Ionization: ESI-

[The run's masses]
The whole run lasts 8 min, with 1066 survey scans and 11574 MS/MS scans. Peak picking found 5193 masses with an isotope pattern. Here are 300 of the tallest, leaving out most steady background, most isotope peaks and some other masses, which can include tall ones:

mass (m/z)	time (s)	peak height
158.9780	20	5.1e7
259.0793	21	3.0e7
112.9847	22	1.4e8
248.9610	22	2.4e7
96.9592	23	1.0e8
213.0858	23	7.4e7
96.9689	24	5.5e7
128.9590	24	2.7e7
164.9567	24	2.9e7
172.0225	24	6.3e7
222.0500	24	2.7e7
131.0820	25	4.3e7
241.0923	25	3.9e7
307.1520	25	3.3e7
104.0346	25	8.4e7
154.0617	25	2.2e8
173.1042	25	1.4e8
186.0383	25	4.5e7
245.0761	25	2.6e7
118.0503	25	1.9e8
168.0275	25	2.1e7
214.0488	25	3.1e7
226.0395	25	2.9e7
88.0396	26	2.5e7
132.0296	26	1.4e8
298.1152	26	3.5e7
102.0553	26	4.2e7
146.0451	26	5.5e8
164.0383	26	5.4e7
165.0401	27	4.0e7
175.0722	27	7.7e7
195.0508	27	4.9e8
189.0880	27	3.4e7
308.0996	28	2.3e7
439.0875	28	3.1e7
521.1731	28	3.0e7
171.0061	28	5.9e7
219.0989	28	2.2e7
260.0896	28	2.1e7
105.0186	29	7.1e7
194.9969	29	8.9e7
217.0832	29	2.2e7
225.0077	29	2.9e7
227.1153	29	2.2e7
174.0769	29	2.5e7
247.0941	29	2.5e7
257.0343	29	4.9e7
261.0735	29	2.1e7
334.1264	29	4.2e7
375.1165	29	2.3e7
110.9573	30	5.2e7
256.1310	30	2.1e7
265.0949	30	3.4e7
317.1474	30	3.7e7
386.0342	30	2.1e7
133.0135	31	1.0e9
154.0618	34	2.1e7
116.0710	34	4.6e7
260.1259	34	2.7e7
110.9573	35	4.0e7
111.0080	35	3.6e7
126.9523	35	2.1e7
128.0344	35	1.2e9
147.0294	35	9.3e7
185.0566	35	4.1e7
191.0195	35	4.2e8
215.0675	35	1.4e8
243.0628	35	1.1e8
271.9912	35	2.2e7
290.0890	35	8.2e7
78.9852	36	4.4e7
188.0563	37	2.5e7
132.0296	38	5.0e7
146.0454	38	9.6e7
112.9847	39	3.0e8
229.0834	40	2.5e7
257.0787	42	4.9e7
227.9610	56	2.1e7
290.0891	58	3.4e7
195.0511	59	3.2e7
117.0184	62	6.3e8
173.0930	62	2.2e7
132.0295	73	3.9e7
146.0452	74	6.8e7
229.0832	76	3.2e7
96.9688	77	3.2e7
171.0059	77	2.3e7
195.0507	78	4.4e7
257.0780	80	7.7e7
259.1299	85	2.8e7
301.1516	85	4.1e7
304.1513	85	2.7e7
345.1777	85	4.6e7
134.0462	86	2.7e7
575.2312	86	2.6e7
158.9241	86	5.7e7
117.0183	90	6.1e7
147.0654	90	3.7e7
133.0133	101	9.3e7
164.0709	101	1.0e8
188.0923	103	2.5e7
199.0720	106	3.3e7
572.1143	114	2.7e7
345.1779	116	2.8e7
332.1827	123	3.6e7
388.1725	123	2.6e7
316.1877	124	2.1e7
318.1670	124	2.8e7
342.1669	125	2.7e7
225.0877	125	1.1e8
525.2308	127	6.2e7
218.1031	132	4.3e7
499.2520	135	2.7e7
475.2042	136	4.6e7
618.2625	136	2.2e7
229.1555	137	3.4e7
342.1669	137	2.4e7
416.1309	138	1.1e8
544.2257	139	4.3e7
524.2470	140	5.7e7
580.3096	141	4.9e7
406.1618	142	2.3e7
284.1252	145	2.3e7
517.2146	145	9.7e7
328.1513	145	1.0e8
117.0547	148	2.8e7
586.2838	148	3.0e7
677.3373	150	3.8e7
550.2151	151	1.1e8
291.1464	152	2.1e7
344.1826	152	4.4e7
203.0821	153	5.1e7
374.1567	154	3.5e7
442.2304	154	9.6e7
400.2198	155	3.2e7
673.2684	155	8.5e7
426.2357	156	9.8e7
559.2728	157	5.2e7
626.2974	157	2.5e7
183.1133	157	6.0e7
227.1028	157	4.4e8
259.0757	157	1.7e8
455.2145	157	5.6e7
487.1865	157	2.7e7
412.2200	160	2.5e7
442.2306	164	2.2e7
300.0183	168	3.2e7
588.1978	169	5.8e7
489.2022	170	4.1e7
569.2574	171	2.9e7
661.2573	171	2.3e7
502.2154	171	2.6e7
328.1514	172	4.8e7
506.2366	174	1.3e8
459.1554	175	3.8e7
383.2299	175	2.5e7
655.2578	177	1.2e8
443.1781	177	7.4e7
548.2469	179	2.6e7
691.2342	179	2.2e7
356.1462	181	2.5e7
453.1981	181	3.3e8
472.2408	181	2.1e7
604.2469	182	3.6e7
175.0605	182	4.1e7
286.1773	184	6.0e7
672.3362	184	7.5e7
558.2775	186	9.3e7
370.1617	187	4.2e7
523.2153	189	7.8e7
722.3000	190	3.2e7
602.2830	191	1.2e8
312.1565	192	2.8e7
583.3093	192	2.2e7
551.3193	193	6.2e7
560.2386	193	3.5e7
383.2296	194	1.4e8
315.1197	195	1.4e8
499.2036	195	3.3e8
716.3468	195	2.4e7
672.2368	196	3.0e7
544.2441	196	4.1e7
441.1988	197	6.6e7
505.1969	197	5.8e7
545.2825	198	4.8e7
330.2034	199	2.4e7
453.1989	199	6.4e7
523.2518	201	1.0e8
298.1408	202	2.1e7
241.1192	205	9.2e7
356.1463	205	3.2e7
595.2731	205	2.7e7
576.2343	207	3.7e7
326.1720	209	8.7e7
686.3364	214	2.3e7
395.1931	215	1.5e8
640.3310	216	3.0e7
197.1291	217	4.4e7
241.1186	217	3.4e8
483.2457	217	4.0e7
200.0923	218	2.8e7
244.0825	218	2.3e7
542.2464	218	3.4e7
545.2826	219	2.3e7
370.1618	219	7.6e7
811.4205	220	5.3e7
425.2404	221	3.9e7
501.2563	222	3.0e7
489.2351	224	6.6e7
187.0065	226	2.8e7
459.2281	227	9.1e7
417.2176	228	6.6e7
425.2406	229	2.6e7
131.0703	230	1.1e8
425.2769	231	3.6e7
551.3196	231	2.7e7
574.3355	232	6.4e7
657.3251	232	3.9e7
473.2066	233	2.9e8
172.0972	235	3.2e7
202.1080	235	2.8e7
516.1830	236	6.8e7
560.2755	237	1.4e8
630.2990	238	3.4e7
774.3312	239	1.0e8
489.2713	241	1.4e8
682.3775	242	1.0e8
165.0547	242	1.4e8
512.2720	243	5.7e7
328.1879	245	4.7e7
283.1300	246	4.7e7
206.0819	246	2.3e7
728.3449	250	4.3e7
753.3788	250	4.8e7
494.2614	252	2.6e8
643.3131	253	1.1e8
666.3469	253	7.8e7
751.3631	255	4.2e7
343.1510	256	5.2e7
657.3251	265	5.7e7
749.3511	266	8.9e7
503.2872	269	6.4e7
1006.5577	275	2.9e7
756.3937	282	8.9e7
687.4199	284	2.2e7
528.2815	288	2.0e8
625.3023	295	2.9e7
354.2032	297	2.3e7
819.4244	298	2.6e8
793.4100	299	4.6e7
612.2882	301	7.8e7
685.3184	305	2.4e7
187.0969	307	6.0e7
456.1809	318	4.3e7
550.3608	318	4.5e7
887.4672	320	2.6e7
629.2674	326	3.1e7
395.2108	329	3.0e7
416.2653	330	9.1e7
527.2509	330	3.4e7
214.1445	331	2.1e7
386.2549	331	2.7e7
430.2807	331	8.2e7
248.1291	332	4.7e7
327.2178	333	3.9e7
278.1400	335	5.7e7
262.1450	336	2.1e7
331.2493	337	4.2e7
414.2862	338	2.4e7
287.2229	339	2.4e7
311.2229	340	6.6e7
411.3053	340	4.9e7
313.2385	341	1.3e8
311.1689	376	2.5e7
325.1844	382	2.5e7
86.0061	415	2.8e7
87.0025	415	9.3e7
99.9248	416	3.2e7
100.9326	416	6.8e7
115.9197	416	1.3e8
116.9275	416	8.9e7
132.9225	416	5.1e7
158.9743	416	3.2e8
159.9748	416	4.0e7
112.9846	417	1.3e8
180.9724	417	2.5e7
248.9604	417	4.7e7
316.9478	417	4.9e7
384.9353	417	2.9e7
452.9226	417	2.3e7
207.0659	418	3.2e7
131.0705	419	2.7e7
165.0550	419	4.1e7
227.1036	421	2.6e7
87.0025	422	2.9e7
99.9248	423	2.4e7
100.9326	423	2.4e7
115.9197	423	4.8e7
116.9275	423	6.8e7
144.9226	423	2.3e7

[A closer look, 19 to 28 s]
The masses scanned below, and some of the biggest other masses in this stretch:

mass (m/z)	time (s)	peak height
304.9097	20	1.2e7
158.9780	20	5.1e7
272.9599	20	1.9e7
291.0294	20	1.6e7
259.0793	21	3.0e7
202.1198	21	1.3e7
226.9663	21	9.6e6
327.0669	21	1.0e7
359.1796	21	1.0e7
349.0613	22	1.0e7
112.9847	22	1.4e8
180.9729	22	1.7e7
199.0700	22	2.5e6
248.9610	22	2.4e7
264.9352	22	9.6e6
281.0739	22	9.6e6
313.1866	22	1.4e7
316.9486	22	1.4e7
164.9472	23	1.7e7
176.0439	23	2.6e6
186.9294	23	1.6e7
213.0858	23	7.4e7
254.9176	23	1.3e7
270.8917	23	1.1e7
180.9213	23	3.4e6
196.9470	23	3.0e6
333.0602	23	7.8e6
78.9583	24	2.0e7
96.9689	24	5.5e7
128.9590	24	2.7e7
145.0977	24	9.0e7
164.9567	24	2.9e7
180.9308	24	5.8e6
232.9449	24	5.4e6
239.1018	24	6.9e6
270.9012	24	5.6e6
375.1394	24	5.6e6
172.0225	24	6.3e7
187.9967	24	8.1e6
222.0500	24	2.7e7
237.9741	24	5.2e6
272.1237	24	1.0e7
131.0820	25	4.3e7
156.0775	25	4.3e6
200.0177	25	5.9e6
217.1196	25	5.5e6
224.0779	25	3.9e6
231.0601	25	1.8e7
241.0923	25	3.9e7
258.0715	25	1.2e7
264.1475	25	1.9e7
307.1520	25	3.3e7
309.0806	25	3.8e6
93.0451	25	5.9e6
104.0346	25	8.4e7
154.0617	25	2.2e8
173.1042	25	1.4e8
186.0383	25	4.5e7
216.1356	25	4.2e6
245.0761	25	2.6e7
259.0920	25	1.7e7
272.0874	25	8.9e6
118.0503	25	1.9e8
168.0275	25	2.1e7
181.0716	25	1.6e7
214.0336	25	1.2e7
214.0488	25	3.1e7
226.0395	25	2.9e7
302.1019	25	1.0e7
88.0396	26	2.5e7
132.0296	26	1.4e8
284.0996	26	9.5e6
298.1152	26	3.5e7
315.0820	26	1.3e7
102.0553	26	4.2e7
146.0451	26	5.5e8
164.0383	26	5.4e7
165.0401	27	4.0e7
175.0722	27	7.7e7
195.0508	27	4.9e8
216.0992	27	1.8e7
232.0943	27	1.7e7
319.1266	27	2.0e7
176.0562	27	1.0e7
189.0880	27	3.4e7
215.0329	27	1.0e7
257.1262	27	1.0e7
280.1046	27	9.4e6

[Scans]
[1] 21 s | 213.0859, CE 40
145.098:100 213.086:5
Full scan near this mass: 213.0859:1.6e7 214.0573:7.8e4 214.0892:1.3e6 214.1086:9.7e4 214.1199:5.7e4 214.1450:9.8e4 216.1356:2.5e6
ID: Composition C7H14N2NaO4-; not identified further. Confidence 0.94. Class: Carboxylic acids and derivatives. This ion alone may not settle the call.
Peaks: 145.098 = C6H13N2O2- loss of CHNaO2; 213.086 = C7H14N2NaO4- precursor

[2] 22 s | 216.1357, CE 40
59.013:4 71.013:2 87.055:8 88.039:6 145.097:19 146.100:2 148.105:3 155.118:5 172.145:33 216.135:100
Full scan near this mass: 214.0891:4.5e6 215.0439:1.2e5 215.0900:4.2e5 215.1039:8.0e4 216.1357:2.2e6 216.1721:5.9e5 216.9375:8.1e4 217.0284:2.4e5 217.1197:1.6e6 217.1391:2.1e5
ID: [M-H]- of C9H19N3O3; probably Ala-Lys, CC(N)C(=O)NC(CCCCN)C(=O)O or a near isomer. Confidence 0.76. Class: Carboxylic acids and derivatives.
Peaks: 59.013 = C2H3O2- loss of C7H15N3O; 71.013 = C3H3O2- loss of C6H15N3O; 87.055 = C3H7N2O- loss of C6H11NO2; 88.039 = C3H6NO2- loss of C6H12N2O; 145.097 = C6H13N2O2- loss of C3H5NO; 155.118 = C8H15N2O- loss of CH3NO2; 172.145 = C8H18N3O- loss of CO2; 216.135 = C9H18N3O3- precursor

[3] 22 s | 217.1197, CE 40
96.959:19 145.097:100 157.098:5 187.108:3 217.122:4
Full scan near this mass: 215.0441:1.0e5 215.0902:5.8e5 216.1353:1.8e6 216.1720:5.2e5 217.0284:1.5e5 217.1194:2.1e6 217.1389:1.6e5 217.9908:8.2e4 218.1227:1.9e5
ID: Ion C9H17N2O4-, likely [M-H]- of C9H18N2O4; structure open. Confidence 0.89.
Ranked candidates for C9H18N2O4 [M-H]-: N(6)-(2-carboxyethyl)lysine, NC(CCCCNCCC(=O)O)C(=O)O 0.14; something else 0.86
Peaks: 145.097 = C6H13N2O2- loss of C3H4O2; 157.098 = C7H13N2O2- loss of C2H4O2

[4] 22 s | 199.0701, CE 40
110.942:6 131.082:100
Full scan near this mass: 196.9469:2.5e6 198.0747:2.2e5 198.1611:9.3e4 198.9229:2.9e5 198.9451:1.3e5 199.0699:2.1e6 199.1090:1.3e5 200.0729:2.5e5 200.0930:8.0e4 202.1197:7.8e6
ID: [M-H+HCOONa]- of C5H12N2O2; best candidate, uncertain: Ornithine, NCCCC(N)C(=O)O. This ion alone may not settle the call. Confidence 0.55.
Peaks: 131.082 = C5H11N2O2- loss of CHNaO2

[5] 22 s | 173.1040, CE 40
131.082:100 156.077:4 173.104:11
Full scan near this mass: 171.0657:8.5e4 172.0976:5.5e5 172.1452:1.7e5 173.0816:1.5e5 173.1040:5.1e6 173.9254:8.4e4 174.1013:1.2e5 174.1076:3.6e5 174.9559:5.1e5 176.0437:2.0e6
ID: [M-H]- of C6H14N4O2; best candidate, uncertain: Arginine, NC(N)=NCCCC(N)C(=O)O. Confidence 0.55.
Ranked candidates for C6H14N4O2 [M-H]-: Arginine, NC(N)=NCCCC(N)C(=O)O 0.55; something else 0.45
Peaks: 131.082 = C5H11N2O2- loss of CH2N2; 156.077 = C6H10N3O2- loss of NH3; 173.104 = C6H13N4O2- precursor

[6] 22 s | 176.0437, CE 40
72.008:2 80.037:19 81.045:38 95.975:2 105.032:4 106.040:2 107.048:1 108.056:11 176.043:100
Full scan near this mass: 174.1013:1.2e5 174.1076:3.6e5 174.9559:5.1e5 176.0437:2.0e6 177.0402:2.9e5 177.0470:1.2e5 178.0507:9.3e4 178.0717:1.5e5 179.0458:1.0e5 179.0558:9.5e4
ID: Likely histidine, NC(Cc1c[nH]cn1)C(=O)O (C6H9N3O2, [M+Na-2H]-). Confidence 0.83. Class: Carboxylic acids and derivatives. This ion alone may not settle the call.
Peaks: 72.008 = C2H2NO2- loss of C4H5N2Na; 81.045 = C4H5N2- loss of C2H2NNaO2; 105.032 = C5H6NaO- loss of CHN3O; 106.040 = C5H4N3- loss of CH3NaO2; 108.056 = C5H6N3- loss of CHNaO2; 176.043 = C6H7N3NaO2- precursor

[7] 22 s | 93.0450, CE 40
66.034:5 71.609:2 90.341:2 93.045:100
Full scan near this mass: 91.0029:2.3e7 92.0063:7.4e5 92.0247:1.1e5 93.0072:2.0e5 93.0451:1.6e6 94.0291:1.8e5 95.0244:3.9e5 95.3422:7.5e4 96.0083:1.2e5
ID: Best ion formula, uncertain: C5H5N2-. May be an in-source fragment. Confidence 0.82.
Peaks: 66.034 = C4H4N- loss of HCN; 93.045 = C5H5N2- precursor

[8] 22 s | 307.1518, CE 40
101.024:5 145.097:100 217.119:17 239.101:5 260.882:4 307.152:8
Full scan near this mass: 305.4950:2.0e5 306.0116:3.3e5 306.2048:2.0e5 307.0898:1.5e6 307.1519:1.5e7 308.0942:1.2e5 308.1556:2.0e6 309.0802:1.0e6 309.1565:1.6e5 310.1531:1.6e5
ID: Likely fructosyl-lysine, NC(CCCCNCC(=O)C(O)C(O)C(O)CO)C(=O)O (C12H24N2O7, [M-H]-). Confidence 0.84. Class: Carboxylic acids and derivatives.
Ranked candidates for C12H24N2O7 [M-H]-: fructosyl-lysine, NC(CCCCNCC(=O)C(O)C(O)C(O)CO)C(=O)O 0.84; something else 0.16
Peaks: 101.024 = C4H5O3-; 145.097 = C6H13N2O2- loss of C6H10O5; 217.119 = C9H17N2O4- loss of C3H6O3; 239.101 = C11H15N2O4-; 307.152 = C12H23N2O7- precursor

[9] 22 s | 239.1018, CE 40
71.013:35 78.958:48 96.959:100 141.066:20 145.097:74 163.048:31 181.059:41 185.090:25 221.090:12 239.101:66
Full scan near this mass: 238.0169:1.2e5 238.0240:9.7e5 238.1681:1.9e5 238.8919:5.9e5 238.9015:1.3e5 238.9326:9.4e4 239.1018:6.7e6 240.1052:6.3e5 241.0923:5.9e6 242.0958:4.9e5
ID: Ion C9H16N2NaO4-, likely [M+Na-2H]- of C9H18N2O4; structure open. This ion alone may not settle the call. Confidence 0.80.
Peaks: 71.013 = C3H3O2- loss of C6H13N2NaO2; 141.066 = C6H9N2O2- loss of C3H7NaO2; 145.097 = C6H13N2O2- loss of C3H3NaO2; 163.048 = C6H8N2NaO2- loss of C3H8O2; 221.090 = C9H14N2NaO3- loss of H2O; 239.101 = C9H16N2NaO4- precursor

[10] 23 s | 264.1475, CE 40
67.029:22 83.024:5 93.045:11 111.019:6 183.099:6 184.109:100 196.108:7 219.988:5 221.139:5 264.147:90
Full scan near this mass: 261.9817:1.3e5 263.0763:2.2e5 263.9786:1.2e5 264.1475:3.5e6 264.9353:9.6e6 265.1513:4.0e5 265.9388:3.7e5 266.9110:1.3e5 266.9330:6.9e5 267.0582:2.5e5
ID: Best ion formula, uncertain: C12H18N5O2-. This ion alone may not settle the call. Confidence 0.70. The spectrum may be mixed.
Peaks: 67.029 = C3H3N2- loss of C9H15N3O2; 83.024 = C3H3N2O- loss of C9H15N3O; 93.045 = C5H5N2- loss of C7H13N3O2; 111.019 = C4H3N2O2- loss of C8H15N3; 184.109 = C8H14N3O2- loss of C4H4N2; 196.108 = C9H14N3O2- loss of C3H4N2; 264.147 = C12H18N5O2- precursor

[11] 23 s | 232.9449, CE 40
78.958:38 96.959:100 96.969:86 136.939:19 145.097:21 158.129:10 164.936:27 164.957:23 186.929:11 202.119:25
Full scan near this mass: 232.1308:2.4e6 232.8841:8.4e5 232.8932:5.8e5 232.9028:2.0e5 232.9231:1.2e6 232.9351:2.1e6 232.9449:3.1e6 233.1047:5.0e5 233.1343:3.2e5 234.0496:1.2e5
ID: Reads as inorganic or metal-containing ion. Confidence 0.65. The spectrum may be mixed.

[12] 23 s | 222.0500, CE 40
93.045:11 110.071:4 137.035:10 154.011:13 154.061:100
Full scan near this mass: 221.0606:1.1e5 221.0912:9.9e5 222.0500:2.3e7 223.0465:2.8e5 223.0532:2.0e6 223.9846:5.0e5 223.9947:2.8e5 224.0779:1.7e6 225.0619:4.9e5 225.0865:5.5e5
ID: Comes out with scan 6, and together they fit one molecule, C6H9N3O2, as [M+Na-2H]- there and [M-H+HCOONa]- here. That would make the ion C7H9N3NaO4-.
Peaks: 93.045 = C5H5N2- loss of C2H4NNaO4; 137.035 = C6H5N2O2- loss of CH4NNaO2; 154.011 = C4H5NNaO4- loss of C3H4N2; 154.061 = C6H8N3O2- loss of CHNaO2

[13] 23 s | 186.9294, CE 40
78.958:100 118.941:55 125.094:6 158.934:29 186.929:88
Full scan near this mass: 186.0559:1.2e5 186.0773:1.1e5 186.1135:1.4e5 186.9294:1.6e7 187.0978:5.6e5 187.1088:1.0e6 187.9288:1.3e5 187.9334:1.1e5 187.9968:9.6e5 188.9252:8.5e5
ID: Reads as inorganic or metal-containing ion. Confidence 0.80.

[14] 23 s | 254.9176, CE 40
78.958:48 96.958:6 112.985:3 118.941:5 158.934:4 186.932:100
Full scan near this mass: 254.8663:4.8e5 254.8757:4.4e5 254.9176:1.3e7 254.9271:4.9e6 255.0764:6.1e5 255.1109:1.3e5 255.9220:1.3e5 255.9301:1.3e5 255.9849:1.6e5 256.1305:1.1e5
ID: Reads as inorganic or metal-containing ion. Confidence 0.80.

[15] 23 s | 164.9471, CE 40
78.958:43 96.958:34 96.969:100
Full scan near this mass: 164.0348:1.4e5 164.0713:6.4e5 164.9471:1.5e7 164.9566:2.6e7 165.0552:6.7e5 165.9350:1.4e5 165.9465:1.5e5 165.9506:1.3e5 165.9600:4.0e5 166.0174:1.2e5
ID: Reads as inorganic or metal-containing ion. Confidence 0.80. The spectrum may be mixed.

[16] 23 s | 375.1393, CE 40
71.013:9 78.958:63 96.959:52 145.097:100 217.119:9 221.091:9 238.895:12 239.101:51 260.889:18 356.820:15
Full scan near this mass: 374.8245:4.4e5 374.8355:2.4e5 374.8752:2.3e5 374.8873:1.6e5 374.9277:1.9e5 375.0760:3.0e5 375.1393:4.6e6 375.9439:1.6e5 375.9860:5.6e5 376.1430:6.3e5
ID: Comes out with scan 8, and together they fit one molecule, C12H24N2O7, as [M-H]- there and [M-H+HCOONa]- here. That would make the ion C13H24N2NaO9-.

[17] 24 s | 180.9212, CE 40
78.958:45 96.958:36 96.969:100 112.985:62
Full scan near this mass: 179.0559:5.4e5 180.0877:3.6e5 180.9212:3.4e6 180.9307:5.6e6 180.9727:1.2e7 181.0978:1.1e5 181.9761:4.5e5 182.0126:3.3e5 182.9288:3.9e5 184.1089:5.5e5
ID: Reads as inorganic or metal-containing ion. Confidence 0.65. The spectrum may be mixed.

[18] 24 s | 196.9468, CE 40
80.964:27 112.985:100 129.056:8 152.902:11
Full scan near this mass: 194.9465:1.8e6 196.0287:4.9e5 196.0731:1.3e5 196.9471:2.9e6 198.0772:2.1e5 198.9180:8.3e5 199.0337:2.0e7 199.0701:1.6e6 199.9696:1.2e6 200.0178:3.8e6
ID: Reads as inorganic or metal-containing ion. Confidence 0.65.

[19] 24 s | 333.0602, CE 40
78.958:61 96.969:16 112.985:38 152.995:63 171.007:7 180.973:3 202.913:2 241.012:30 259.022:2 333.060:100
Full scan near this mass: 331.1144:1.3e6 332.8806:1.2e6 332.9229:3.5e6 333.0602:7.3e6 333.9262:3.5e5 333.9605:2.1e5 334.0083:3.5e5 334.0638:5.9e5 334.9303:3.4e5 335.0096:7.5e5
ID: Neutral losses: C6H10O5 to 171.007, C6H12O6 to 152.995. No confident formula. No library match.

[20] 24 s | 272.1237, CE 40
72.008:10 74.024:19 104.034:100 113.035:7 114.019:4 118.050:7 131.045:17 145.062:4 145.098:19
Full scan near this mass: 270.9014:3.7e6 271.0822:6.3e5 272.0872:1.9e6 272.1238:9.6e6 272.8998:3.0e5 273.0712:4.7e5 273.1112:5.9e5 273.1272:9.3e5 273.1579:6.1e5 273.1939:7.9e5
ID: Tentative formulas, best first: C11H18N3O5-, score 0.81. If right, neutral C11H19N3O5, [M-H]-. Assuming C11H18N3O5-: assigned product ions: 145.098 C6H13N2O2-, 131.045 C4H7N2O3-, 118.050 C4H8NO3-, 113.035 C4H5N2O2-, 104.034 C3H6NO3-, 74.024 C2H4NO2-, 72.008 C2H2NO2-. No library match.

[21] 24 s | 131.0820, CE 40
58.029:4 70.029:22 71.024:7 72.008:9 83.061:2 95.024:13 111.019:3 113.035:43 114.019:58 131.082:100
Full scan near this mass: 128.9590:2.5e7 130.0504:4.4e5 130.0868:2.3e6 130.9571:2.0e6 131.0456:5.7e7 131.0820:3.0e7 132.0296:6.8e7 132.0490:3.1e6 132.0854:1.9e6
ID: Comes out with scan 5, which has this ion among its fragments, so it may be a piece broken off in the ion source. Going by this scan only: Composition C5H11N2O2-; not identified further. The spectrum may be mixed.

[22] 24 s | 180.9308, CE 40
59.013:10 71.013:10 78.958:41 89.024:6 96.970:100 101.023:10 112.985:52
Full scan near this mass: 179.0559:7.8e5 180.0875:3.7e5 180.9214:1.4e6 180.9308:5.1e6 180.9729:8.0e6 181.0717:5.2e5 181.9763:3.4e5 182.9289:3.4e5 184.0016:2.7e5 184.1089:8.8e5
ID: Reads as inorganic or metal-containing ion. Confidence 0.80. The spectrum may be mixed.

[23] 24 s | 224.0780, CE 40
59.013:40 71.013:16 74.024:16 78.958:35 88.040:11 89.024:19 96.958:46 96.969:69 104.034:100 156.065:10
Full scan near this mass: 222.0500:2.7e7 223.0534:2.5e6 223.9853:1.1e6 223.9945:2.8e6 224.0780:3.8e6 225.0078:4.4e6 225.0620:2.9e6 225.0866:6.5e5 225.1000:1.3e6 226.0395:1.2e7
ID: Best ion formula, uncertain: C7H14NO7-. Confidence 0.82. The spectrum may be mixed.
Peaks: 59.013 = C2H3O2- loss of C5H11NO5; 71.013 = C3H3O2- loss of C4H11NO5; 74.024 = C2H4NO2- loss of C5H10O5; 88.040 = C3H6NO2- loss of C4H8O5; 89.024 = C3H5O3- loss of C4H9NO4; 104.034 = C3H6NO3- loss of C4H8O4

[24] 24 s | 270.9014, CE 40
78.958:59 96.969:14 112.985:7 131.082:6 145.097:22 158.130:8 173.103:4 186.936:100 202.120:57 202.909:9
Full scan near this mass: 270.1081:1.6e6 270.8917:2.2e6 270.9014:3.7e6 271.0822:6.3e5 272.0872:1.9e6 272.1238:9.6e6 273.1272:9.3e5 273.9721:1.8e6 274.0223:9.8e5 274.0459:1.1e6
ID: Reads as inorganic or metal-containing ion. Confidence 0.80. The spectrum may be mixed.

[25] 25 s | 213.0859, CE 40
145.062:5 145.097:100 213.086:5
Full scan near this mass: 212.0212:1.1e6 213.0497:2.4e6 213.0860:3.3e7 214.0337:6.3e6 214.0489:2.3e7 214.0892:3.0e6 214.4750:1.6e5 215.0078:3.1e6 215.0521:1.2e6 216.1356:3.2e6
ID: Comes out with scan 4, and together they fit one molecule, C5H12N2O2, as [M-H+HCOONa]- there and [M-H+CH3COONa]- here. So this ion is probably C7H14N2NaO4-.
Peaks: 145.062 = C5H9N2O3- loss of C2H5NaO; 145.097 = C6H13N2O2- loss of CHNaO2; 213.086 = C7H14N2NaO4- precursor

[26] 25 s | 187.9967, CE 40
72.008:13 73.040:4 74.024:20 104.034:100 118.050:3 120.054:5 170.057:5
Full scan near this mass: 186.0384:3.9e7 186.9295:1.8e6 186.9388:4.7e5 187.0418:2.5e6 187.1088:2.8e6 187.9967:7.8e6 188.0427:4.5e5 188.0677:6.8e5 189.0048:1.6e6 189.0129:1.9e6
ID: By mass alone: 104.034 C3H6NO3-, 74.024 C2H4NO2-. Often a marker: 74.024 (glycinate); isomers are possible. No confident formula. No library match.

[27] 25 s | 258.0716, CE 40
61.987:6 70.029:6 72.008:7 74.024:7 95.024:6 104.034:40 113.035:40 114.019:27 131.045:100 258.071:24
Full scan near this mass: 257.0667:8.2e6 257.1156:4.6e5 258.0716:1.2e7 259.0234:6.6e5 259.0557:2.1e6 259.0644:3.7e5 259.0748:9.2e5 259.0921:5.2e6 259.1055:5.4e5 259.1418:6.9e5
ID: Tentative formulas, best first: C9H12N3O6-, score 0.87. If right, neutral C9H13N3O6, [M-H]-. Assuming C9H12N3O6-: fragments: 131.045 C4H7N2O3-, 114.019 C4H4NO3-, 113.035 C4H5N2O2-, 104.034 C3H6NO3-, 95.024 C4H3N2O-, 74.024 C2H4NO2-, 72.008 C2H2NO2-, 70.029 C3H4NO-. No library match.

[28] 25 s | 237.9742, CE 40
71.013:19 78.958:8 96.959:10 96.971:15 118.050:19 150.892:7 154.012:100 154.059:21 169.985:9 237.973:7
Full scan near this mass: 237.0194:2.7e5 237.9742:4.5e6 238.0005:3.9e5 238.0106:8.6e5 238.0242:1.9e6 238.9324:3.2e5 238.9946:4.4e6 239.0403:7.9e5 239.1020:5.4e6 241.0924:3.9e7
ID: By mass alone: 71.013 C3H3O2-. No confident formula. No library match.

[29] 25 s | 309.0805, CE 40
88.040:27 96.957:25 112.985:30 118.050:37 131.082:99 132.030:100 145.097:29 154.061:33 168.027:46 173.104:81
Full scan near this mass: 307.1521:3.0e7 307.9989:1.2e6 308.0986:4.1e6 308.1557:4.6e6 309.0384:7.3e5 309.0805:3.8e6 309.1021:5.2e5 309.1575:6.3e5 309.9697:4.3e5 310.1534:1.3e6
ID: By mass alone: 118.050 C4H8NO3-, 88.040 C3H6NO2-. No confident formula. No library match.

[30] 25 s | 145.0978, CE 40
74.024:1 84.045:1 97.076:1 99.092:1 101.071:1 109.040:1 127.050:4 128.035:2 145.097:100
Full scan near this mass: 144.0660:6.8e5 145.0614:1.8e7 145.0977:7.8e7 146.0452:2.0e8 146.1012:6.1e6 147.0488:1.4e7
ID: Elutes with scan 1, which has this ion among its fragments, so it may be a piece broken off in the ion source. From this scan alone: Composition C6H13N2O2-; not identified further.

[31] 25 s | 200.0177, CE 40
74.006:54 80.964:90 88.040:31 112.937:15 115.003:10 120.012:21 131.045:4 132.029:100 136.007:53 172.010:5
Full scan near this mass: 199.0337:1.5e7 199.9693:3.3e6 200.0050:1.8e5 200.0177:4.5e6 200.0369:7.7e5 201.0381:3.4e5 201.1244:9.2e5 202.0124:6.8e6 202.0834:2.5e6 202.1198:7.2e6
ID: Best ion formula, uncertain: C5H7NNaO6-. This ion alone may not settle the call. Some main peaks are unassigned, so the spectrum may be mixed.

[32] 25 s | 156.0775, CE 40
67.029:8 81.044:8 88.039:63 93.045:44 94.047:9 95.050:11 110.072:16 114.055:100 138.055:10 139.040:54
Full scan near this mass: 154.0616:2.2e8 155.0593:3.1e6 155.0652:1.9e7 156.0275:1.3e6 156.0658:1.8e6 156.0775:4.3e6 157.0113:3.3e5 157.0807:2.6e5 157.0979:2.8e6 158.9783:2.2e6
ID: Best ion formula, uncertain: C6H10N3O2-. Confidence 0.70.
Peaks: 67.029 = C3H3N2- loss of C3H7NO2; 81.044 = C4H5N2- loss of C2H5NO2; 88.039 = C3H6NO2- loss of C3H4N2; 93.045 = C5H5N2- loss of CH5NO2; 110.072 = C5H8N3- loss of CH2O2; 114.055 = C5H8NO2- loss of CH2N2

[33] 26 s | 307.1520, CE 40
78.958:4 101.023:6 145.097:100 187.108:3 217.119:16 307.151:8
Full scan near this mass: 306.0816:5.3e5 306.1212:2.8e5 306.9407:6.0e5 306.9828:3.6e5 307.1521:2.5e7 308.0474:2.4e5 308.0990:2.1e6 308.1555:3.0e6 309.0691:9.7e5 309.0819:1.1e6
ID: Likely fructosyl-lysine, NC(CCCCNCC(=O)C(O)C(O)C(O)CO)C(=O)O (C12H24N2O7, [M-H]-). Confidence 0.85.
Ranked candidates for C12H24N2O7 [M-H]-: fructosyl-lysine, NC(CCCCNCC(=O)C(O)C(O)C(O)CO)C(=O)O 0.85; something else 0.15
Peaks: 101.023 = C4H5O3-; 145.097 = C6H13N2O2- loss of C6H10O5; 217.119 = C9H17N2O4- loss of C3H6O3; 307.151 = C12H23N2O7- precursor

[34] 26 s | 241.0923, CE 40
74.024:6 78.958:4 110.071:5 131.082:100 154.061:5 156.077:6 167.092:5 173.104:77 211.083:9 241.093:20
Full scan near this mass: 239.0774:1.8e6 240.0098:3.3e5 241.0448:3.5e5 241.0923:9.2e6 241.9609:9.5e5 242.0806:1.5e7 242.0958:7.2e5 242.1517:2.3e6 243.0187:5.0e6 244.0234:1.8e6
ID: Elutes with scan 5, and the two masses fit one molecule, C6H14N4O2, as [M-H]- there and [M-H+HCOONa]- here. Likely Arginine, NC(N)=NCCCC(N)C(=O)O (C6H14N4O2, [M-H+HCOONa]-). This ion alone may not settle the call. Confidence 0.71.
Peaks: 74.024 = C2H4NO2- glycinate; 110.071 = C5H8N3- loss of C2H6NNaO4; 131.082 = C5H11N2O2- loss of C2H3N2NaO2; 154.061 = C6H8N3O2-; 156.077 = C6H10N3O2- loss of CH4NNaO2; 167.092 = C7H11N4O-; 173.104 = C6H13N4O2- loss of CHNaO2; 241.093 = C7H14N4NaO4- precursor

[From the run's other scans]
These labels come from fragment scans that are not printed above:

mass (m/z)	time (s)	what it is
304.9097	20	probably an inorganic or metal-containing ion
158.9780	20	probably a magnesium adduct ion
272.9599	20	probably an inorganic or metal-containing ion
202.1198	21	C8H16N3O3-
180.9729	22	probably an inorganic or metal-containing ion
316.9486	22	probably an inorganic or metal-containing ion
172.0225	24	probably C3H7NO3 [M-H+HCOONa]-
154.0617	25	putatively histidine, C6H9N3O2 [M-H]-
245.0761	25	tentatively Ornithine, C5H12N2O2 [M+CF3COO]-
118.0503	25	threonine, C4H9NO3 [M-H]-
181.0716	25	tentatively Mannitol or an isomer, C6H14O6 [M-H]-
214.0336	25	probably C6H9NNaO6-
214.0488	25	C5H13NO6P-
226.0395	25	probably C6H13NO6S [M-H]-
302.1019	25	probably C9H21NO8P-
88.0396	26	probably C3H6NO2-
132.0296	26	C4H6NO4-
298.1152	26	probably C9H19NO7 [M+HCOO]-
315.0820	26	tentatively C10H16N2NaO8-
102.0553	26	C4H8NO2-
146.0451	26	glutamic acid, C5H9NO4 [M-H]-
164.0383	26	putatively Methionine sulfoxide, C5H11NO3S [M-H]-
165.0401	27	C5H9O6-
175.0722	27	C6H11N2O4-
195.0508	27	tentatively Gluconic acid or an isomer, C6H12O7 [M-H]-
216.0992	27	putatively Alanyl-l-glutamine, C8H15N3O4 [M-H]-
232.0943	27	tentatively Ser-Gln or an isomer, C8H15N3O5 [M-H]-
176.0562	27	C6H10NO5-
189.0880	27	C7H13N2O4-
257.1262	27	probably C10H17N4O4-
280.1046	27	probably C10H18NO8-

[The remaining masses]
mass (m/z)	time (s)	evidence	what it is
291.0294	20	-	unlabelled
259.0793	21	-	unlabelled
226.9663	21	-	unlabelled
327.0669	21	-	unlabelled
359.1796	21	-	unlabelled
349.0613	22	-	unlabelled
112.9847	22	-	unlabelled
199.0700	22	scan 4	tentatively Ornithine, C5H12N2O2 [M-H+HCOONa]-
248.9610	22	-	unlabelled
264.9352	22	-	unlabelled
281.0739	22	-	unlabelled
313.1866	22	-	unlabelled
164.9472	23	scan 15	probably an inorganic or metal-containing ion
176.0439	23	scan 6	likely histidine, C6H9N3O2 [M+Na-2H]-
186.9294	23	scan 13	probably an inorganic or metal-containing ion
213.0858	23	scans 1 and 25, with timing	probably [M-H+CH3COONa]- of the molecule that gives 199.0700 (tentatively Ornithine)
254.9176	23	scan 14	probably an inorganic or metal-containing ion
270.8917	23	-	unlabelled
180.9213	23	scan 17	probably an inorganic or metal-containing ion
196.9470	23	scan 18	probably an inorganic or metal-containing ion
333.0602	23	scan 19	unlabelled
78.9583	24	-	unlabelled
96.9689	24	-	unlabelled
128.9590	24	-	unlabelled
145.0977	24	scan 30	probably C6H13N2O2-
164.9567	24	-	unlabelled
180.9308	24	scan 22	probably an inorganic or metal-containing ion
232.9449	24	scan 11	probably an inorganic or metal-containing ion
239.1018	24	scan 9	probably C9H18N2O4 [M+Na-2H]-
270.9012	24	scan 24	probably an inorganic or metal-containing ion
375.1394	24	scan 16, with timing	probably [M-H+HCOONa]- of the molecule that gives 307.1520 (likely fructosyl-lysine)
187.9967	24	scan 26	unlabelled
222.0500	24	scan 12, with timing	probably [M-H+HCOONa]- of the molecule that gives 176.0439 (likely histidine)
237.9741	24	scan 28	unlabelled
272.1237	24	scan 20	unlabelled
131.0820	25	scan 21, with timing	C5H11N2O2-, probably an in-source fragment of the molecule that gives 241.0923 (likely Arginine)
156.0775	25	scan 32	tentatively C6H10N3O2-
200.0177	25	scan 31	tentatively C5H7NNaO6- (the spectrum may be mixed)
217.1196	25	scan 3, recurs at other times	probably C9H18N2O4 [M-H]- (perhaps background, or a peak's tail)
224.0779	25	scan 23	tentatively C7H14NO7- (the spectrum may be mixed)
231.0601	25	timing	probably [2M+Na-2H]- of the molecule that gives 172.0225 (C3H7NO3)
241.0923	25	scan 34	likely Arginine, C6H14N4O2 [M-H+HCOONa]-
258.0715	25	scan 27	unlabelled
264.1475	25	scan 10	tentatively C12H18N5O2- (the spectrum may be mixed)
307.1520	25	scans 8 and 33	likely fructosyl-lysine, C12H24N2O7 [M-H]-
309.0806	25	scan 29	unlabelled
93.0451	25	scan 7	tentatively C5H5N2-
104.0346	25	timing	probably [M-H]- of the molecule that gives 172.0225 (C3H7NO3)
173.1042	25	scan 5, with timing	probably [M-H]- of the molecule that gives 241.0923 (likely Arginine)
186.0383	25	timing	probably [M-H+HCOONa]- of the molecule that gives 118.0503 (threonine)
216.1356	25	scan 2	likely Ala-Lys or an isomer, C9H19N3O3 [M-H]-
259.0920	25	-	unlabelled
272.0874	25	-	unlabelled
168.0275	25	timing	probably [M+Na-2H]- of the molecule that gives 146.0451 (glutamic acid)
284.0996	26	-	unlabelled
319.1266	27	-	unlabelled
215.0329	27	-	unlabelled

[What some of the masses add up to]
- At 22 s, 2 masses probably come from one molecule, tentatively Ornithine (C5H12N2O2): 199.0700 [M-H+HCOONa]- and 213.0858 [M-H+CH3COONa]-.
- At 23 s, 2 masses probably come from one molecule, likely histidine (C6H9N3O2): 176.0439 [M+Na-2H]- and 222.0500 [M-H+HCOONa]-.
- At 24 s, 3 masses probably come from one molecule, C3H7NO3: 172.0225 [M-H+HCOONa]-, 104.0346 [M-H]- and 231.0601 [2M+Na-2H]-.
- At 25 s, 3 masses probably come from one molecule, likely Arginine (C6H14N4O2): 241.0923 [M-H+HCOONa]-, 173.1042 [M-H]- and 131.0820 fragment.
- At 25 s, 2 masses probably come from one molecule, likely fructosyl-lysine (C12H24N2O7): 307.1520 [M-H]- and 375.1394 [M-H+HCOONa]-.
- At 25 s, 2 masses probably come from one molecule, threonine (C4H9NO3): 118.0503 [M-H]- and 186.0383 [M-H+HCOONa]-.
- At 26 s, 2 masses probably come from one molecule, glutamic acid (C5H9NO4): 146.0451 [M-H]- and 168.0275 [M+Na-2H]-.